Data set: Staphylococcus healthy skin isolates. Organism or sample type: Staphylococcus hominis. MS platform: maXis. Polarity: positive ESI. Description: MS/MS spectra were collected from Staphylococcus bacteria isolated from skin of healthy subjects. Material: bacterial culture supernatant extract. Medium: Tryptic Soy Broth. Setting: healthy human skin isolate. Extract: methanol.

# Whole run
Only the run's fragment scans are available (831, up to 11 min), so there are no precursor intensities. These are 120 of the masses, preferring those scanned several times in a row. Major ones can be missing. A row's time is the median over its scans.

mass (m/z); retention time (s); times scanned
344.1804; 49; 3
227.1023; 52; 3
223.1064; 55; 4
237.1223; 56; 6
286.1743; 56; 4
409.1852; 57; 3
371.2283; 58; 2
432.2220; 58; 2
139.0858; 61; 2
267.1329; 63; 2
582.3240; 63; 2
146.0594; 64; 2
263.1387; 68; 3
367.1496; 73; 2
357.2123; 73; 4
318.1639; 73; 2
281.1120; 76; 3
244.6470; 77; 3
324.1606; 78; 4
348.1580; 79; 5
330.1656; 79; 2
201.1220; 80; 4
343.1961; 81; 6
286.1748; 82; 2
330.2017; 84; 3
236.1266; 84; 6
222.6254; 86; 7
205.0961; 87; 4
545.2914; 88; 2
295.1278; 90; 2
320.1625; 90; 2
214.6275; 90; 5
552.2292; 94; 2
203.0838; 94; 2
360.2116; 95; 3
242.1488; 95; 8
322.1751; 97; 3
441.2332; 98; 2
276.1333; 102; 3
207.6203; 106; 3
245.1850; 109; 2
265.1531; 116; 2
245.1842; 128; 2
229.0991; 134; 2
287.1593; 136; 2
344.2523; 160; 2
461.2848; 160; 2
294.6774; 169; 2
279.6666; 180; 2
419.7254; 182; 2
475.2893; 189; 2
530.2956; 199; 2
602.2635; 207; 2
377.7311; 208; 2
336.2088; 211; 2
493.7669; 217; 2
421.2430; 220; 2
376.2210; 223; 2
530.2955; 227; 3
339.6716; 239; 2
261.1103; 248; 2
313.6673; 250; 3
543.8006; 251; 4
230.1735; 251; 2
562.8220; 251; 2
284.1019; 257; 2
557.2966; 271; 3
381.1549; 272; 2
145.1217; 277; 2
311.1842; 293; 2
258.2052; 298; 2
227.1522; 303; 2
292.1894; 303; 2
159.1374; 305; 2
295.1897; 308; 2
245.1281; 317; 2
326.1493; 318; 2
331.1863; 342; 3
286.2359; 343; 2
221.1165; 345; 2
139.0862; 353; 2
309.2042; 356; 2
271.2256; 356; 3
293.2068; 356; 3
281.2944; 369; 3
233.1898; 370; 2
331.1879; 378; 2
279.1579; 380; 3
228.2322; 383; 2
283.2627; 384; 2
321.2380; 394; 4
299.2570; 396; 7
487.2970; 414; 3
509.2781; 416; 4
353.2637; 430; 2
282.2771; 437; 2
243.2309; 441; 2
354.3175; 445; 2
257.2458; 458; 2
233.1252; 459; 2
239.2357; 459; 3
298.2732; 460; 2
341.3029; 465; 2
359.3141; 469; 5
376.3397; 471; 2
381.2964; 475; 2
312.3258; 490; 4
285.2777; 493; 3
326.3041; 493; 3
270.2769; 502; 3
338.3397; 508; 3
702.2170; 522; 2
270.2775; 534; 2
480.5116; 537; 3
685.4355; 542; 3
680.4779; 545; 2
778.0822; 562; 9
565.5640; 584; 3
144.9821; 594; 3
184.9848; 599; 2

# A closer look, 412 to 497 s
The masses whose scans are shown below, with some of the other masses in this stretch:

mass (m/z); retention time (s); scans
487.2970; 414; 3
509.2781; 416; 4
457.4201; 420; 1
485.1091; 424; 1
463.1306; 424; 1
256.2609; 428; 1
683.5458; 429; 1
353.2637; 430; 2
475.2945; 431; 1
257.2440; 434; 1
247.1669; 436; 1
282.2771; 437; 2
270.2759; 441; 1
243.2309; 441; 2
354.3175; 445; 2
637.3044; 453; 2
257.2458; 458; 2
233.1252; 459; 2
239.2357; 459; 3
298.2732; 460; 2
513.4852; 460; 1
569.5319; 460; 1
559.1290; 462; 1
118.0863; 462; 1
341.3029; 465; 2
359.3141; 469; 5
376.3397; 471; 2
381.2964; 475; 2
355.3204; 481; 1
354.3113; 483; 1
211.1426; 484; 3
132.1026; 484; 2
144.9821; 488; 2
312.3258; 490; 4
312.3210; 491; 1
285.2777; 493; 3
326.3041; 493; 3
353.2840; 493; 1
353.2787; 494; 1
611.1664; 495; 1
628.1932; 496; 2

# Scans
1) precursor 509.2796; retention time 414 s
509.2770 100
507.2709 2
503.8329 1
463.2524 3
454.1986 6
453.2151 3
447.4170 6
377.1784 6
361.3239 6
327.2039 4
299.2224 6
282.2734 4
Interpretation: Best ion formula, uncertain: C29H43NaO4P+. This ion alone may not settle the call.

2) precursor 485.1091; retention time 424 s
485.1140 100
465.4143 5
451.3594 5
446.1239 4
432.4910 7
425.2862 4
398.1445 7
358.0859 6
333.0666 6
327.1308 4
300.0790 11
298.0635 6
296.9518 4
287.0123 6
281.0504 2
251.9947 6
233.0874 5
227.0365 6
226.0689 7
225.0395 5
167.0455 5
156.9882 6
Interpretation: Best ion formula, uncertain: C23H21F3N2NaO3S+. This ion alone may not settle the call. Estimated probability 0.79.

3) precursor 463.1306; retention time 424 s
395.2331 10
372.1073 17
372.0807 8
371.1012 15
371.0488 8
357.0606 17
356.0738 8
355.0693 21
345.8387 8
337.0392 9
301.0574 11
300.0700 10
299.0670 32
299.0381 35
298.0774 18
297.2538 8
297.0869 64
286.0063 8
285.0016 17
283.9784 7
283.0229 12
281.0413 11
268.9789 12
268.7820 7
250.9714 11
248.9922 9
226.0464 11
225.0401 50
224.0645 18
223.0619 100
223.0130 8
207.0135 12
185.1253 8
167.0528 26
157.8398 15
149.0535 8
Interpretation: Likely siloxane background ion. Estimated probability 0.69.

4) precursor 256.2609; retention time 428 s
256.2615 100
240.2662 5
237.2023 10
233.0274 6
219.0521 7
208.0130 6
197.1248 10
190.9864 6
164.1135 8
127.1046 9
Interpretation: Best ion formula, uncertain: C16H34NO+. This scan alone may not settle the call.

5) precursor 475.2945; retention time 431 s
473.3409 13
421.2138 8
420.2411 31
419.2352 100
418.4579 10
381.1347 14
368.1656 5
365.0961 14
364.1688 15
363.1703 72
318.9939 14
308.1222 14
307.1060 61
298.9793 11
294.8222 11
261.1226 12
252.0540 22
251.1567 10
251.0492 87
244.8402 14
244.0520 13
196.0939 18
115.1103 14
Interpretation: [M+H]+ of C28H43O4P; best candidate, uncertain: bis(2,4-ditert-butylphenyl) hydrogen phosphate, CC(C)(C)c1ccc(OP(=O)(O)Oc2ccc(C(C)(C)C)cc2C(C)(C)C)c(C(C)(C)C)c1.

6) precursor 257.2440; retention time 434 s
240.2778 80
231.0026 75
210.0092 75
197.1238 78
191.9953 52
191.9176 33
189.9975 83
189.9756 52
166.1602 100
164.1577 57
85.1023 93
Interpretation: Best ion formula, uncertain: C16H33O2+. This scan alone may not settle the call.

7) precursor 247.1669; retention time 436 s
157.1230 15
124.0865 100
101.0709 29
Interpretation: Best ion formula, uncertain: C12H19N6+. This scan alone may not settle the call. Estimated probability 0.76.
Peaks:
124.0865 = C6H10N3+

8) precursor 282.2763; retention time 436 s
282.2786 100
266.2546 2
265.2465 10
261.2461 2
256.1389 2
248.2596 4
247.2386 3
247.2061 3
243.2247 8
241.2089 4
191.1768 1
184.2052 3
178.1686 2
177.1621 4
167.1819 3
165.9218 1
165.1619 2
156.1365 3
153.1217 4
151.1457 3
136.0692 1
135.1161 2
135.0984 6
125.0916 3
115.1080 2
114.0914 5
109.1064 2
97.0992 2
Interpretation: The ion is C18H36NO+. This scan alone may not settle the call.

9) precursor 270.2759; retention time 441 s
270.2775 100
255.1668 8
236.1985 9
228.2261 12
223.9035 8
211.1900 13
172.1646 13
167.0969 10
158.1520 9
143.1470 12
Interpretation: Best ion formula, uncertain: C17H36NO+. This scan alone may not settle the call.

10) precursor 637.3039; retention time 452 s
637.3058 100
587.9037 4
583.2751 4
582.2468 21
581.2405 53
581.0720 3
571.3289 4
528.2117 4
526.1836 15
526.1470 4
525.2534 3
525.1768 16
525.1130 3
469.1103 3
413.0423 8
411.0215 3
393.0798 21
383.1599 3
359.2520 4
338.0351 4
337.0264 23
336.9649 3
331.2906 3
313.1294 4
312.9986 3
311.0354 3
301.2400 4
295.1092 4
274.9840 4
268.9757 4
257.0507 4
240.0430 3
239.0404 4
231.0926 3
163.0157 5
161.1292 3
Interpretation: Best ion formula, uncertain: C33H51O8P2+. Estimated probability 0.58.
Peaks:
268.9757 = C10H7O5P2+
301.2400 = C17H33O4+
336.9649 = C13H7O7P2+
525.1768 = C25H35O8P2+
581.2405 = C29H43O8P2+ loss of C4H8
583.2751 = C33H45O5P2+ loss of 3 H2O
637.3058 = precursor
Ranked candidates for C33H50O8P2 [M+H]+:
CC(C)(C)c1ccc(OP2(=O)OCC3(CO2)COP(=O)(Oc2ccc(C(C)(C)C)cc2C(C)(C)C)OC3)c(C(C)(C)C)c1 0.47
not listed 0.53

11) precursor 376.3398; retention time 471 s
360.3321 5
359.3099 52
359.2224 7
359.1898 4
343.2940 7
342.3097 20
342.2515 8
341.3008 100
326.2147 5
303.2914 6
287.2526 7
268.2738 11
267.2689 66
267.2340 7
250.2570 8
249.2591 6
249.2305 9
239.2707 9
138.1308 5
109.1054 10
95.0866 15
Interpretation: Probably MG 18:0, C21H42O4, as [M+NH4]+. Estimated probability 0.71.
Peaks:
95.0866 = C7H11+
239.2707 = C17H35+
249.2591 = C18H33+
267.2689 = C18H35O+
341.3008 = C21H41O3+ loss of H2O + NH3

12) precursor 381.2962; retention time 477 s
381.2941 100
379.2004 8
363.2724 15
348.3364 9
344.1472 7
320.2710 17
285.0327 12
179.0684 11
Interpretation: Appears at about the same time as scan 11, and the two masses fit one molecule, C21H42O4, as [M+NH4]+ there and [M+Na]+ here. So this ion is probably C21H42NaO4+.

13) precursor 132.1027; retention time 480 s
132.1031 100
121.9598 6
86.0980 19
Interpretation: Ion C6H14NO2+, likely [M+H]+ of C6H13NO2; structure open. This scan alone may not settle the call. Estimated probability 0.72.
Peaks:
86.0980 = C5H12N+ loss of CH2O2
132.1031 = precursor
Ranked candidates for C6H13NO2 [M+H]+:
Isoleucine, CCC(C)C(N)C(=O)O 0.21
Leucine, CC(C)CC(N)C(=O)O 0.03
not listed 0.76

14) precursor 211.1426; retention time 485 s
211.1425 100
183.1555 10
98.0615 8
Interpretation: The ion is C11H19N2O2+. This scan alone may not settle the call.

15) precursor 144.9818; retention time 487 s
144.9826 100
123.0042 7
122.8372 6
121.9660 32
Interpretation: The ion is C5H2N2NaS+. This scan alone may not settle the call.

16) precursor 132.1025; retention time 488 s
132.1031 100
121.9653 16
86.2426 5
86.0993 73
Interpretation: The ion is C6H14NO2+. This scan alone may not settle the call.

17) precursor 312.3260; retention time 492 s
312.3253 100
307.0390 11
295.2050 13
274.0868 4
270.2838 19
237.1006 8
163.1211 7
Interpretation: Best ion formula, uncertain: C20H42NO+. This scan alone may not settle the call.

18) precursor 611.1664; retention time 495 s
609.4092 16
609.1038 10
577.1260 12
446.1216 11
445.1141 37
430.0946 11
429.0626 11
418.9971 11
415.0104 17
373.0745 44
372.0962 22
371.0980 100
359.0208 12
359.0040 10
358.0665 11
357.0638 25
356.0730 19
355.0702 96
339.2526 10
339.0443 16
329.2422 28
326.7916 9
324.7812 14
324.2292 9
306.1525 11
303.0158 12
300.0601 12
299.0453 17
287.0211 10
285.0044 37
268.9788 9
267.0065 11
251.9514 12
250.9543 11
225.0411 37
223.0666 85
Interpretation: Best ion formula, uncertain: C21H28N10O10P+. The call may need more than this one scan. Estimated probability 0.61.
Peaks:
251.9514 = C5H3NO9P+
577.1260 = C20H22N10O9P+

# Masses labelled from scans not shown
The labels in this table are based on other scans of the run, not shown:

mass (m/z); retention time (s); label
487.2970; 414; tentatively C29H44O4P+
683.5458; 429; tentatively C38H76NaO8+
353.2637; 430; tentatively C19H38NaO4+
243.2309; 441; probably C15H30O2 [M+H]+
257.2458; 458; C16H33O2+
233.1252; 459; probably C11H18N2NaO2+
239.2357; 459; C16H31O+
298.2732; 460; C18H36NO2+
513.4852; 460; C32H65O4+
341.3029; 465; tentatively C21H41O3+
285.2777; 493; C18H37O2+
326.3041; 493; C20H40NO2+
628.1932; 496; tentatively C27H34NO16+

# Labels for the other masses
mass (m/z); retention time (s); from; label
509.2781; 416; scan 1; tentatively C29H43NaO4P+
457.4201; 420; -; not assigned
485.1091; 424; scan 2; tentatively C23H21F3N2NaO3S+
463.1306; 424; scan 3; probably a siloxane background ion
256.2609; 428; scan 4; tentatively C16H34NO+
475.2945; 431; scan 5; tentatively bis(2,4-ditert-butylphenyl) hydrogen phosphate, C28H43O4P [M+H]+, usually a lab contaminant
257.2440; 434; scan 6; tentatively C16H33O2+
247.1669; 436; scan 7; tentatively C12H19N6+
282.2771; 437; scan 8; probably C18H36NO+
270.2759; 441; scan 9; tentatively C17H36NO+
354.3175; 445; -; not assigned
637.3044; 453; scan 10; tentatively C33H51O8P2+
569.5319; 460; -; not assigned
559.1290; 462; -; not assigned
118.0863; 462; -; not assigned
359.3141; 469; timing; probably [M+H]+ of the molecule that gives 376.3397 (likely MG 18:0)
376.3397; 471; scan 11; likely MG 18:0, C21H42O4 [M+NH4]+
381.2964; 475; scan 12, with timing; probably [M+Na]+ of the molecule that gives 376.3397 (likely MG 18:0)
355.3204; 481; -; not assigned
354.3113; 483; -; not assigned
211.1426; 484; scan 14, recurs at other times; probably C11H19N2O2+ (perhaps background, or a peak's tail)
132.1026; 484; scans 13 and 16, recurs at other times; probably C6H13NO2 [M+H]+ (perhaps background, or a peak's tail)
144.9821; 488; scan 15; probably C5H2N2NaS+
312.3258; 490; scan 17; tentatively C20H42NO+
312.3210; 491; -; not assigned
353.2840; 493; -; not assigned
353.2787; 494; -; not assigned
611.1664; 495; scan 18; tentatively C21H28N10O10P+

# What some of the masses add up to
- At 471 s, 3 masses probably come from one molecule, likely MG 18:0 (C21H42O4): 376.3397 [M+NH4]+, 359.3141 [M+H]+ and 381.2964 [M+Na]+.